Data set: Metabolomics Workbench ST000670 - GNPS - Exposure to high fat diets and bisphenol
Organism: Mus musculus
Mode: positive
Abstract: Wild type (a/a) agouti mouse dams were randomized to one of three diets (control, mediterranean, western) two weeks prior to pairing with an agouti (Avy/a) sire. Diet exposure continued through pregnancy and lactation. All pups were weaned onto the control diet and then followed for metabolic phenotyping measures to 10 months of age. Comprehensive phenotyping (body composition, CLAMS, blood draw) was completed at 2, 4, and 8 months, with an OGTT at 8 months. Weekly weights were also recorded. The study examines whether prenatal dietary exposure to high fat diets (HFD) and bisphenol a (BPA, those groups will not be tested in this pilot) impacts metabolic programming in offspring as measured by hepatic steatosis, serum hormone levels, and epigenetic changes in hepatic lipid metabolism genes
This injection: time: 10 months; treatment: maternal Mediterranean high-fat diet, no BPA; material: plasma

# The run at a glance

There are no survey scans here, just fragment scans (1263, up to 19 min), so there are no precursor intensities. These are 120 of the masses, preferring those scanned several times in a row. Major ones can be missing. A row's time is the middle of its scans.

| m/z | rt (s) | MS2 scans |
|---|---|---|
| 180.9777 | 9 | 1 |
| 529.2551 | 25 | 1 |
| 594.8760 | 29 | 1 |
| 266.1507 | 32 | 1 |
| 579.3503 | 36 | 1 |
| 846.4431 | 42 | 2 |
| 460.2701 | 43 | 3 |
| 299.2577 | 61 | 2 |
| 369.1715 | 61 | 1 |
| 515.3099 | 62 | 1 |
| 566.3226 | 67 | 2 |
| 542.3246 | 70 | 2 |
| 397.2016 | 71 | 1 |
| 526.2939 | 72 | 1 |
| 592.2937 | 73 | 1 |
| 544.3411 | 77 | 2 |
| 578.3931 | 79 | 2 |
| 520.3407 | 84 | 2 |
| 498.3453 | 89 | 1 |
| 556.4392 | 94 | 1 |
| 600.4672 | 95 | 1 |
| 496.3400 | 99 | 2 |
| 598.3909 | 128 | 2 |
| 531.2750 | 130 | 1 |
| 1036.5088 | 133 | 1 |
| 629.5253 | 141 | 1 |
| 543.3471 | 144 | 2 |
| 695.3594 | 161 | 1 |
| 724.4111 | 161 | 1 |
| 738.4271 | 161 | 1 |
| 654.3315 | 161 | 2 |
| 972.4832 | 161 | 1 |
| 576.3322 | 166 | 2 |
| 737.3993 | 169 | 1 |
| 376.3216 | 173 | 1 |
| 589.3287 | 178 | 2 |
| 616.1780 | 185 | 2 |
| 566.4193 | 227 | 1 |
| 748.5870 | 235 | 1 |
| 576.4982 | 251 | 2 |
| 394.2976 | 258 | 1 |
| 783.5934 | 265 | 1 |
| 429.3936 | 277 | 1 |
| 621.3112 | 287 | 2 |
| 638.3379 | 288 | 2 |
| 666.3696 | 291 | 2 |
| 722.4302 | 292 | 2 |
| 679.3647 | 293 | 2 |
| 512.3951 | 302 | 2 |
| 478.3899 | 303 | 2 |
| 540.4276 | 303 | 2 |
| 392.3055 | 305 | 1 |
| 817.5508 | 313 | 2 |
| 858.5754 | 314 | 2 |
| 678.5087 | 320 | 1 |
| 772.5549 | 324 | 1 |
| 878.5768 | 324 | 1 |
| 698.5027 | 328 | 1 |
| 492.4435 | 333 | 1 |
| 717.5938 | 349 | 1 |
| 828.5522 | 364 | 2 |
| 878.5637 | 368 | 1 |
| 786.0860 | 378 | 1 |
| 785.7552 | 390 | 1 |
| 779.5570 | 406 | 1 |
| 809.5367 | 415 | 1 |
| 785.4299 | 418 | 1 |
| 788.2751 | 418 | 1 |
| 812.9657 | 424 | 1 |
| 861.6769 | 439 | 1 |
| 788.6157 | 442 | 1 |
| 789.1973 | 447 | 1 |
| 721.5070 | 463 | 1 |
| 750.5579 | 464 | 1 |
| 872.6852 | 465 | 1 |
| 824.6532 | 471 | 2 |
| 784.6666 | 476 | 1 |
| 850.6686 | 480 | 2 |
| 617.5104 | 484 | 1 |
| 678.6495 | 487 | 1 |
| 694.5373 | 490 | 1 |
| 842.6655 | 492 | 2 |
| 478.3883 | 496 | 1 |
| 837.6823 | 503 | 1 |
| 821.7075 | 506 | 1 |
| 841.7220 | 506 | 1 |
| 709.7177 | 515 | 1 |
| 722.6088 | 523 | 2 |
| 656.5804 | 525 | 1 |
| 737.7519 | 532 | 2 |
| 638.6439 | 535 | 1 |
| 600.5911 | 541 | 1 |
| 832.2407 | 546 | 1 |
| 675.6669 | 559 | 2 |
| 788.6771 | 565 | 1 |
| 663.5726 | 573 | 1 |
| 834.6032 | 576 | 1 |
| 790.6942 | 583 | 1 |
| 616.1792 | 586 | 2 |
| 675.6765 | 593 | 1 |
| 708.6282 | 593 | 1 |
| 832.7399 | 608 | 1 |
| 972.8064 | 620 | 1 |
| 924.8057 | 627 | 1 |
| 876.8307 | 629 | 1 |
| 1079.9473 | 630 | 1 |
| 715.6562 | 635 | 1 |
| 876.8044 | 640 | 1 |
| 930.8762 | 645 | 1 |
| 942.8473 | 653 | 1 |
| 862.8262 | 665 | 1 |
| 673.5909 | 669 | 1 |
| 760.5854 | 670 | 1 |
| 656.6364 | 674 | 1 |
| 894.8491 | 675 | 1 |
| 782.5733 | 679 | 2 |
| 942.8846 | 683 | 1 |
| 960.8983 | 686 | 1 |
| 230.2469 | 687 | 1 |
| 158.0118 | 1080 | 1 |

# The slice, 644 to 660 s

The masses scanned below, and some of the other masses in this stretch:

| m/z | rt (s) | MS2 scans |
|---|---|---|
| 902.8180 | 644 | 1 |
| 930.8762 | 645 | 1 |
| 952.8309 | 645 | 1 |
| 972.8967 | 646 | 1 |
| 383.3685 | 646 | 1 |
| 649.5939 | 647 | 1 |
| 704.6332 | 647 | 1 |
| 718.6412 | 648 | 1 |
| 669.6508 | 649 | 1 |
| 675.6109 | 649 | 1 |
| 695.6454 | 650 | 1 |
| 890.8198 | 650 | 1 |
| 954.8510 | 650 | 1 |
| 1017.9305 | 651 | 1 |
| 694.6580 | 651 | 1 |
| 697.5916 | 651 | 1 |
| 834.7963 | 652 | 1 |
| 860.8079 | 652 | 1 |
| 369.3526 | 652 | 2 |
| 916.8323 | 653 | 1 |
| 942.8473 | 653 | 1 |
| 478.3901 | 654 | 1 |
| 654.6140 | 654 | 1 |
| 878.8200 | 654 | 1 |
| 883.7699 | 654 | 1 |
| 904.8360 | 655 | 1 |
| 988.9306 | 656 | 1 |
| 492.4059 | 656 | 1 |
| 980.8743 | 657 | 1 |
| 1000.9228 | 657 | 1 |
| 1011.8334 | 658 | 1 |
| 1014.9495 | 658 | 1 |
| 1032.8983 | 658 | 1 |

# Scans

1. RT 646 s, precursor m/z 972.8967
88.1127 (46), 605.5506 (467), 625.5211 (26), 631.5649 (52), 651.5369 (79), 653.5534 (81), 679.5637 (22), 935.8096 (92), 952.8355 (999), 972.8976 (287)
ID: Composition C62H118NO6+; not identified further. This scan alone may not settle the call. Much of the strong signal is not assigned to this ion.

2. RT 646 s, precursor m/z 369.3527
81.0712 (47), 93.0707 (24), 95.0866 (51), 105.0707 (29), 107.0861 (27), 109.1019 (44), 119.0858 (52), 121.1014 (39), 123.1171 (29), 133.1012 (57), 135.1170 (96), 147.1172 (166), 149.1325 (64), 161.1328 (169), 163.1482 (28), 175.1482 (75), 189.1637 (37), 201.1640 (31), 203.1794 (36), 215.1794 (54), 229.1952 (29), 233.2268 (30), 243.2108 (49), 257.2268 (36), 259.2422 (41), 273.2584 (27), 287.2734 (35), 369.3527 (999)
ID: Composition C27H45+; not identified further. Estimated probability 1.00.
Fragment ions:
- 81.0712: C6H9+
- 93.0707: C7H9+
- 95.0866: C7H11+
- 105.0707: C8H9+
- 107.0861: C8H11+
- 109.1019: C8H13+
- 119.0858: C9H11+
- 121.1014: C9H13+
- 123.1171: C9H15+
- 133.1012: C10H13+
- 135.1170: C10H15+
- 147.1172: C11H15+
- 149.1325: C11H17+
- 161.1328: C12H17+
- 163.1482: C12H19+
- 175.1482: C13H19+
- 189.1637: C14H21+
- 201.1640: C15H21+
- 203.1794: C15H23+
- 215.1794: C16H23+
- 229.1952: C17H25+
- 233.2268: C17H29+
- 243.2108: C18H27+
- 257.2268: C19H29+
- 259.2422: C19H31+
- 273.2584: C20H33+
- 287.2734: C21H35+
- 369.3527: precursor

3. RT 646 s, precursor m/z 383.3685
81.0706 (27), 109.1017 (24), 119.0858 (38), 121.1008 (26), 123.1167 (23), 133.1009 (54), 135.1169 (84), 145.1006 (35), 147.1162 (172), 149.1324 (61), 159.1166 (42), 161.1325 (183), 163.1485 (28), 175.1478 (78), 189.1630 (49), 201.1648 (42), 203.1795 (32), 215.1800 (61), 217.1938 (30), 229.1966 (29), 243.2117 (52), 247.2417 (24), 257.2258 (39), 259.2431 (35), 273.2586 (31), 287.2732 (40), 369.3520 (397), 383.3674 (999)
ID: Composition C28H47+; not identified further. Estimated probability 0.97. Likely class: Steroids and steroid derivatives.
Fragment ions:
- 81.0706: C6H9+
- 109.1017: C8H13+
- 119.0858: C9H11+
- 121.1008: C9H13+
- 123.1167: C9H15+
- 133.1009: C10H13+
- 135.1169: C10H15+
- 145.1006: C11H13+
- 147.1162: C11H15+
- 149.1324: C11H17+
- 159.1166: C12H15+
- 161.1325: C12H17+
- 163.1485: C12H19+
- 175.1478: C13H19+
- 189.1630: C14H21+
- 201.1648: C15H21+
- 203.1795: C15H23+
- 215.1800: C16H23+
- 217.1938: C16H25+
- 229.1966: C17H25+
- 243.2117: C18H27+
- 247.2417: C18H31+
- 257.2258: C19H29+
- 259.2431: C19H31+
- 273.2586: C20H33+
- 287.2732: C21H35+
- 369.3520: C27H45+
- 383.3674: precursor
Ranked candidates for C28H48O [M+H-H2O]+:
- Campesterol, CC(C)C(C)CCC(C)C1CCC2C3CC=C4CC(O)CCC4(C)C3CCC12C (8%)
- CCC(C)CCCC(C)C1CCC2C3CC=C4CC(O)CCC4(C)C3CCC12C (4%)
- none of these (88%)

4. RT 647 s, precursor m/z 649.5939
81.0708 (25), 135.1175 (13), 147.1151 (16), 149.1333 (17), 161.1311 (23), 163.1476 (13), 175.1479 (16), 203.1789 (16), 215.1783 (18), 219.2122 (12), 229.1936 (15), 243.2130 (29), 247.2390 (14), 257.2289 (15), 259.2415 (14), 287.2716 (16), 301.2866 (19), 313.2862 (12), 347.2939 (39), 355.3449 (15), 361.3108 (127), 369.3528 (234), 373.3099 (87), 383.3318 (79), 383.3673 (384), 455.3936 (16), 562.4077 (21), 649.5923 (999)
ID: Likely the lipid CE 18:2 (C45H76O2, [M+H]+). Estimated probability 0.81.
Fragment ions:
- 81.0708: C6H9+
- 149.1333: C11H17+
- 175.1479: C13H19+
- 203.1789: C15H23+
- 215.1783: C16H23+
- 243.2130: C18H27+
- 287.2716: C21H35+
- 347.2939: C23H39O2+
- 361.3108: C24H41O2+
- 369.3528: C27H45+
- 373.3099: C25H41O2+
- 383.3318: C27H43O+
- 383.3673: C28H47+
- 649.5923: precursor

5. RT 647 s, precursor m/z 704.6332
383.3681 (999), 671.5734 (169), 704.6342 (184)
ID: Tentatively CCCCCC=CCC=CCC=CCCCCCCC(=O)OC1CCC2(C)C(=CCC3C2CCC2(C)C(C(C)C=CC(C)C(C)C)CCC32)C1 or a related isomer (C48H78O2, [M+NH4]+). Estimated probability 0.53. Likely class: Steroids and steroid derivatives.
Fragment ions:
- 383.3681: C28H47+
- 704.6342: precursor

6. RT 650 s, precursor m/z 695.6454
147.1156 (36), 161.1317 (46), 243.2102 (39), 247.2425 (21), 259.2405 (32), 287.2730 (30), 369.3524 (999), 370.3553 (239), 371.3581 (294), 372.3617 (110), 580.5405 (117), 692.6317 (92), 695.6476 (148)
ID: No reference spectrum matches. Candidate ion formulas, none certain: C41H83N4O4+ 0.10.

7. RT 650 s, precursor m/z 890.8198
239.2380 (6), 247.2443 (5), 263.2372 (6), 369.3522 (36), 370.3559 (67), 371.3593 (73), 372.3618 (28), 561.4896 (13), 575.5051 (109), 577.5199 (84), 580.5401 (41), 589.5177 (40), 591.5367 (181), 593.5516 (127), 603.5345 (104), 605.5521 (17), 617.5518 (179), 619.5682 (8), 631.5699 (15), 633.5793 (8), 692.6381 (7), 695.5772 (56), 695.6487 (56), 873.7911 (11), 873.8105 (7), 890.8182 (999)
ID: Composition C56H108NO6+; not identified further. Estimated probability 1.00. Likely class: Glycerolipids.
Fragment ions:
- 369.3522: C27H45+
- 561.4896: C36H65O4+
- 575.5051: C37H67O4+
- 577.5199: C37H69O4+
- 589.5177: C38H69O4+
- 591.5367: C38H71O4+
- 593.5516: C38H73O4+
- 603.5345: C39H71O4+
- 605.5521: C39H73O4+
- 617.5518: C40H73O4+
- 619.5682: C40H75O4+
- 631.5699: C41H75O4+
- 633.5793: C41H77O4+
- 873.7911: C56H105O6+
- 890.8182: precursor

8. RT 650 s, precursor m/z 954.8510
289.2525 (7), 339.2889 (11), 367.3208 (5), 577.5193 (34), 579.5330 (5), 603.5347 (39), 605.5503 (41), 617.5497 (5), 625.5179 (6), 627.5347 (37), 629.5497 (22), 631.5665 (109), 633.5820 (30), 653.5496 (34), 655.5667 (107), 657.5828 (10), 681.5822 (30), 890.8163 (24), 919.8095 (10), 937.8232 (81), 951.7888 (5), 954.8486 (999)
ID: Composition C61H112NO6+; not identified further. Estimated probability 0.99.
Fragment ions:
- 289.2525: C20H33O+
- 339.2889: C21H39O3+
- 367.3208: C23H43O3+
- 577.5193: C37H69O4+
- 579.5330: C37H71O4+
- 603.5347: C39H71O4+
- 605.5503: C39H73O4+
- 617.5497: C40H73O4+
- 625.5179: C41H69O4+
- 627.5347: C41H71O4+
- 629.5497: C41H73O4+
- 631.5665: C41H75O4+
- 633.5820: C41H77O4+
- 653.5496: C43H73O4+
- 655.5667: C43H75O4+
- 657.5828: C43H77O4+
- 681.5822: C45H77O4+
- 890.8163: C56H108NO6+
- 919.8095: C61H107O5+
- 937.8232: C61H109O6+
- 954.8486: precursor

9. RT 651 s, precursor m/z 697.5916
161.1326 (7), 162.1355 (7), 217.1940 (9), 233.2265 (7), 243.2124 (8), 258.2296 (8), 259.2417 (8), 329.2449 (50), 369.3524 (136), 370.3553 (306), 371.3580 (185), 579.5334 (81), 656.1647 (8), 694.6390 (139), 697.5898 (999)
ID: Best ion formula, uncertain: C49H77O2+. This scan alone may not settle the call.

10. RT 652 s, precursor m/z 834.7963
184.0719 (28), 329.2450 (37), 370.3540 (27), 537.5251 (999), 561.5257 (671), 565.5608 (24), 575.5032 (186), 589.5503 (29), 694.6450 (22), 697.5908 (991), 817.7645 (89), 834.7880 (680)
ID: C53H104NO5+; most likely C53H100O5 as [M+NH4]+. No structure assigned. Estimated probability 0.94.
Fragment ions:
- 537.5251: C35H69O3+
- 561.5257: C37H69O3+
- 817.7645: C53H101O5+
- 834.7880: precursor

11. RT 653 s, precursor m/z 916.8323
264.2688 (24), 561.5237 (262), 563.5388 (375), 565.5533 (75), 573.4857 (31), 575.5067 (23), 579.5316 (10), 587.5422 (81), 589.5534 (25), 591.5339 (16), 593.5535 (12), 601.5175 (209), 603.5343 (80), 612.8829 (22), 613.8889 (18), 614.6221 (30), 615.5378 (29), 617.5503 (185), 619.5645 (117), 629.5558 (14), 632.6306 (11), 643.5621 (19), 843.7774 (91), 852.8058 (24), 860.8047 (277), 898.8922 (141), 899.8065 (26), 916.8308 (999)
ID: Best ion formula, uncertain: C58H110NO6+. Estimated probability 0.87.
Fragment ions:
- 264.2688: C18H34N+
- 561.5237: C37H69O3+
- 563.5388: C37H71O3+
- 565.5533: C37H73O3+
- 573.4857: C37H65O4+
- 575.5067: C37H67O4+
- 587.5422: C39H71O3+
- 589.5534: C39H73O3+
- 591.5339: C38H71O4+
- 601.5175: C39H69O4+
- 603.5343: C39H71O4+
- 614.6221: C42H80NO+
- 615.5378: C40H71O4+
- 617.5503: C40H73O4+
- 619.5645: C40H75O4+
- 643.5621: C42H75O4+
- 843.7774: C55H103O5+
- 852.8058: C53H106NO6+
- 860.8047: C55H106NO5+
- 899.8065: C58H107O6+
- 916.8308: precursor

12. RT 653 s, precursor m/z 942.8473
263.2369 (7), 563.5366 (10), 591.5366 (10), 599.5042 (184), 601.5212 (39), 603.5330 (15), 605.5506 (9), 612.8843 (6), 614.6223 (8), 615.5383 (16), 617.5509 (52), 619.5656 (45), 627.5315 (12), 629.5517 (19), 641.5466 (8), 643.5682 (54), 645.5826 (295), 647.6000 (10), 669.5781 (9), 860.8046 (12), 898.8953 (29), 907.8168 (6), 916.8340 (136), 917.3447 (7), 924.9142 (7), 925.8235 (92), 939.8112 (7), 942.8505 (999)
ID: Composition C60H112NO6+; not identified further. Estimated probability 0.99. Likely class: Glycerolipids.
Fragment ions:
- 599.5042: C39H67O4+
- 601.5212: C39H69O4+
- 603.5330: C39H71O4+
- 615.5383: C40H71O4+
- 617.5509: C40H73O4+
- 619.5656: C40H75O4+
- 627.5315: C41H71O4+
- 629.5517: C41H73O4+
- 643.5682: C42H75O4+
- 645.5826: C42H77O4+
- 916.8340: C58H110NO6+
- 925.8235: C60H109O6+
- 942.8505: precursor

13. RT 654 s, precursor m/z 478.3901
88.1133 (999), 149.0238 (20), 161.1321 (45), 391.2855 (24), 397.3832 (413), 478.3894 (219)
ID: Best ion formula, uncertain: C29H52NO4+. Estimated probability 0.74.
Fragment ions:
- 88.1133: C5H14N+
- 161.1321: C12H17+
- 478.3894: precursor

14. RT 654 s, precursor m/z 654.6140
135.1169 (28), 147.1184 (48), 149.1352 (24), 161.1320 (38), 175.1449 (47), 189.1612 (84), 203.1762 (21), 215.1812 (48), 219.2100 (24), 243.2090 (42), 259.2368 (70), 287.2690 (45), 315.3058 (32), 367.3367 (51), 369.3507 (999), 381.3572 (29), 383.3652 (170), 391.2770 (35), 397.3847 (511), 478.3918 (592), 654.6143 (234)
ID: Likely the lipid CE 17:1 (C44H76O2, [M+NH4]+). This scan alone may not settle the call. Estimated probability 0.82.
Fragment ions:
- 215.1812: C16H23+
- 243.2090: C18H27+
- 367.3367: C27H43+
- 369.3507: C27H45+
- 383.3652: C28H47+
- 397.3847: C29H49+
- 654.6143: precursor

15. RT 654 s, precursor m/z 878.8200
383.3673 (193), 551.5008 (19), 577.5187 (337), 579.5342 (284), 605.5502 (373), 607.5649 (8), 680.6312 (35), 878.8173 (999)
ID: [M+NH4]+ of TG 52:1, C55H104O6 (rule-based lipid annotation). Sum composition; the individual chains are not resolved.
Fragment ions:
- 383.3673: C28H47+
- 551.5008: C35H67O4+
- 577.5187: C37H69O4+
- 579.5342: C37H71O4+
- 605.5502: C39H73O4+
- 878.8173: precursor

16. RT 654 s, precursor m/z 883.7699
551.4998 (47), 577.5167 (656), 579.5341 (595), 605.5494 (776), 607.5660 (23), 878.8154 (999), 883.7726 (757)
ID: Elutes with scan 15, and together they fit one molecule, C55H104O6, as [M+NH4]+ there and [M+Na]+ here. So this ion is probably C55H104NaO6+.

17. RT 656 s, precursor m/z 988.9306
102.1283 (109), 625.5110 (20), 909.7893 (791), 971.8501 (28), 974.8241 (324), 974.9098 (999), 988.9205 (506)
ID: Best ion formula, uncertain: C63H122NO6+.

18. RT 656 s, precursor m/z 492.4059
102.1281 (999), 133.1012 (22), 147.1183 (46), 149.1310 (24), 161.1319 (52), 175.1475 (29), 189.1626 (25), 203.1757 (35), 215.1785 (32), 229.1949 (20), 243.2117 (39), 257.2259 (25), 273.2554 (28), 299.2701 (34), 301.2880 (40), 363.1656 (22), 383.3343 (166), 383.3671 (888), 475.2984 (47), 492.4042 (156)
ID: Best ion formula, uncertain: C30H54NO4+. Estimated probability 0.55.
Fragment ions:
- 102.1281: C6H16N+
- 161.1319: C12H17+
- 383.3343: C27H43O+
- 383.3671: C28H47+
- 492.4042: precursor

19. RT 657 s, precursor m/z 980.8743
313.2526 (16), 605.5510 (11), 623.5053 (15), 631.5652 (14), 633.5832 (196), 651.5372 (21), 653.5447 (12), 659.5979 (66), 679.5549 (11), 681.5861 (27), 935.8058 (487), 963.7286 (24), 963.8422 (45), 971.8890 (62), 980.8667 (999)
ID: Best ion formula, uncertain: C63H114NO6+.
Fragment ions:
- 633.5832: C41H77O4+
- 651.5372: C43H71O4+
- 659.5979: C43H79O4+
- 681.5861: C45H77O4+
- 935.8058: C61H107O6+
- 963.8422: C63H111O6+
- 980.8667: precursor

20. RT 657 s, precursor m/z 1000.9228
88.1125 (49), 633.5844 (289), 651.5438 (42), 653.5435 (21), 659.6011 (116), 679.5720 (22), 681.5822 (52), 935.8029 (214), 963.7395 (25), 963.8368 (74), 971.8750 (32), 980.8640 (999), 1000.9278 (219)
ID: Best ion formula, uncertain: C64H122NO6+. This scan alone may not settle the call. Much of the strong signal is not assigned to this ion.

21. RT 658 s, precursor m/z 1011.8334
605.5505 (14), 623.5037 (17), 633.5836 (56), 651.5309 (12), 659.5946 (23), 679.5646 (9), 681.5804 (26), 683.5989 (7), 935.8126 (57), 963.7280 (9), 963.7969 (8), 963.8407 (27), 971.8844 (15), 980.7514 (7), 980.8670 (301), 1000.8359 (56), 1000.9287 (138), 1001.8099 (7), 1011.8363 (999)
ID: Composition C65H112NaO6+; not identified further. This ion alone may not settle the call.

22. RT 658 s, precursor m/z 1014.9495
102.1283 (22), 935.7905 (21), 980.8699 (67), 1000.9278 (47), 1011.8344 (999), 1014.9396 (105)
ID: Best ion formula, uncertain: C65H124NO6+. This scan alone may not settle the call. Much of the strong signal is not assigned to this ion.

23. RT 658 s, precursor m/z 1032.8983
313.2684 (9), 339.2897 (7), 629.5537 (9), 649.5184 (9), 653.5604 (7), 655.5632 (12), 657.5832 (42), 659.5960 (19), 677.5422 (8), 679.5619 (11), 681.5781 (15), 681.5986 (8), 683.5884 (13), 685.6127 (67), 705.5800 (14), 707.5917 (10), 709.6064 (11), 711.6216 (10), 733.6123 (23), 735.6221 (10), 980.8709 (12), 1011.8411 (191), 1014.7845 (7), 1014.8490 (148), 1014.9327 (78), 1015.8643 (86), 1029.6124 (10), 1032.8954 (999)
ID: Best ion formula, uncertain: C67H118NO6+.

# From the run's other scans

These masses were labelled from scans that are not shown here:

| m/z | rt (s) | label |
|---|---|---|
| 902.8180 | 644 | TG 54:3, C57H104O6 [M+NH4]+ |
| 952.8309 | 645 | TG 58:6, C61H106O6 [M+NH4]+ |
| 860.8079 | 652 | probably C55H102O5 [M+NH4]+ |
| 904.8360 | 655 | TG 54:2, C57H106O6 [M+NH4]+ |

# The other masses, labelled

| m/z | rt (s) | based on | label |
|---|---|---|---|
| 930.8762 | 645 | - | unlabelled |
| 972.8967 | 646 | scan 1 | probably C62H118NO6+ (the spectrum may be mixed) |
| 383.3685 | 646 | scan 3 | C28H47+ |
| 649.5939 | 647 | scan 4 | likely CE 18:2, C45H76O2 [M+H]+ |
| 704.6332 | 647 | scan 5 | tentatively CCCCCC=CCC=CCC=CCCCCCCC(=O)OC1CCC2(C)C(=CCC3C2CCC2(C)C(C(C)C=CC(C)C(C)C)CCC32)C1 or an isomer, C48H78O2 [M+NH4]+ |
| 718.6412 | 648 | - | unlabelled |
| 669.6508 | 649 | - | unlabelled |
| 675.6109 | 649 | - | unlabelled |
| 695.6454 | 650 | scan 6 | unlabelled |
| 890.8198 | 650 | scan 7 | C56H108NO6+ |
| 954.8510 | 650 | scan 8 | C61H112NO6+ |
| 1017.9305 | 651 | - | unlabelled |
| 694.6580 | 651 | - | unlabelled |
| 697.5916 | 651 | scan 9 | tentatively C49H77O2+ |
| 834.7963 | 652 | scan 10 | probably C53H100O5 [M+NH4]+ |
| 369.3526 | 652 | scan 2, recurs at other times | C27H45+ (perhaps background, or a peak's tail) |
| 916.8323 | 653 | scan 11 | tentatively C58H110NO6+ |
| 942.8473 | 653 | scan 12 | C60H112NO6+ |
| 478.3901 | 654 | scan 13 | tentatively C29H52NO4+ |
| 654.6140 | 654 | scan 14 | likely CE 17:1, C44H76O2 [M+NH4]+ |
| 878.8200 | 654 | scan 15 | TG 52:1, C55H104O6 [M+NH4]+ |
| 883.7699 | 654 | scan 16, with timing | probably [M+Na]+ of the molecule that gives 878.8200 (TG 52:1) |
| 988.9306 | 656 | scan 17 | tentatively C63H122NO6+ |
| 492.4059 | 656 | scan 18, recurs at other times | tentatively C30H54NO4+ (perhaps background, or a peak's tail) |
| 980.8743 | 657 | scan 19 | tentatively C63H114NO6+ |
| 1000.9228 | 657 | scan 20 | tentatively C64H122NO6+ (the spectrum may be mixed) |
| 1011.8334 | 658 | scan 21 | probably C65H112NaO6+ |
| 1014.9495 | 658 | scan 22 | tentatively C65H124NO6+ (the spectrum may be mixed) |
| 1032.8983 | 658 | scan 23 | tentatively C67H118NO6+ |

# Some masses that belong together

- At 654 s, 2 masses probably come from one molecule, TG 52:1 (C55H104O6): 878.8200 [M+NH4]+ and 883.7699 [M+Na]+.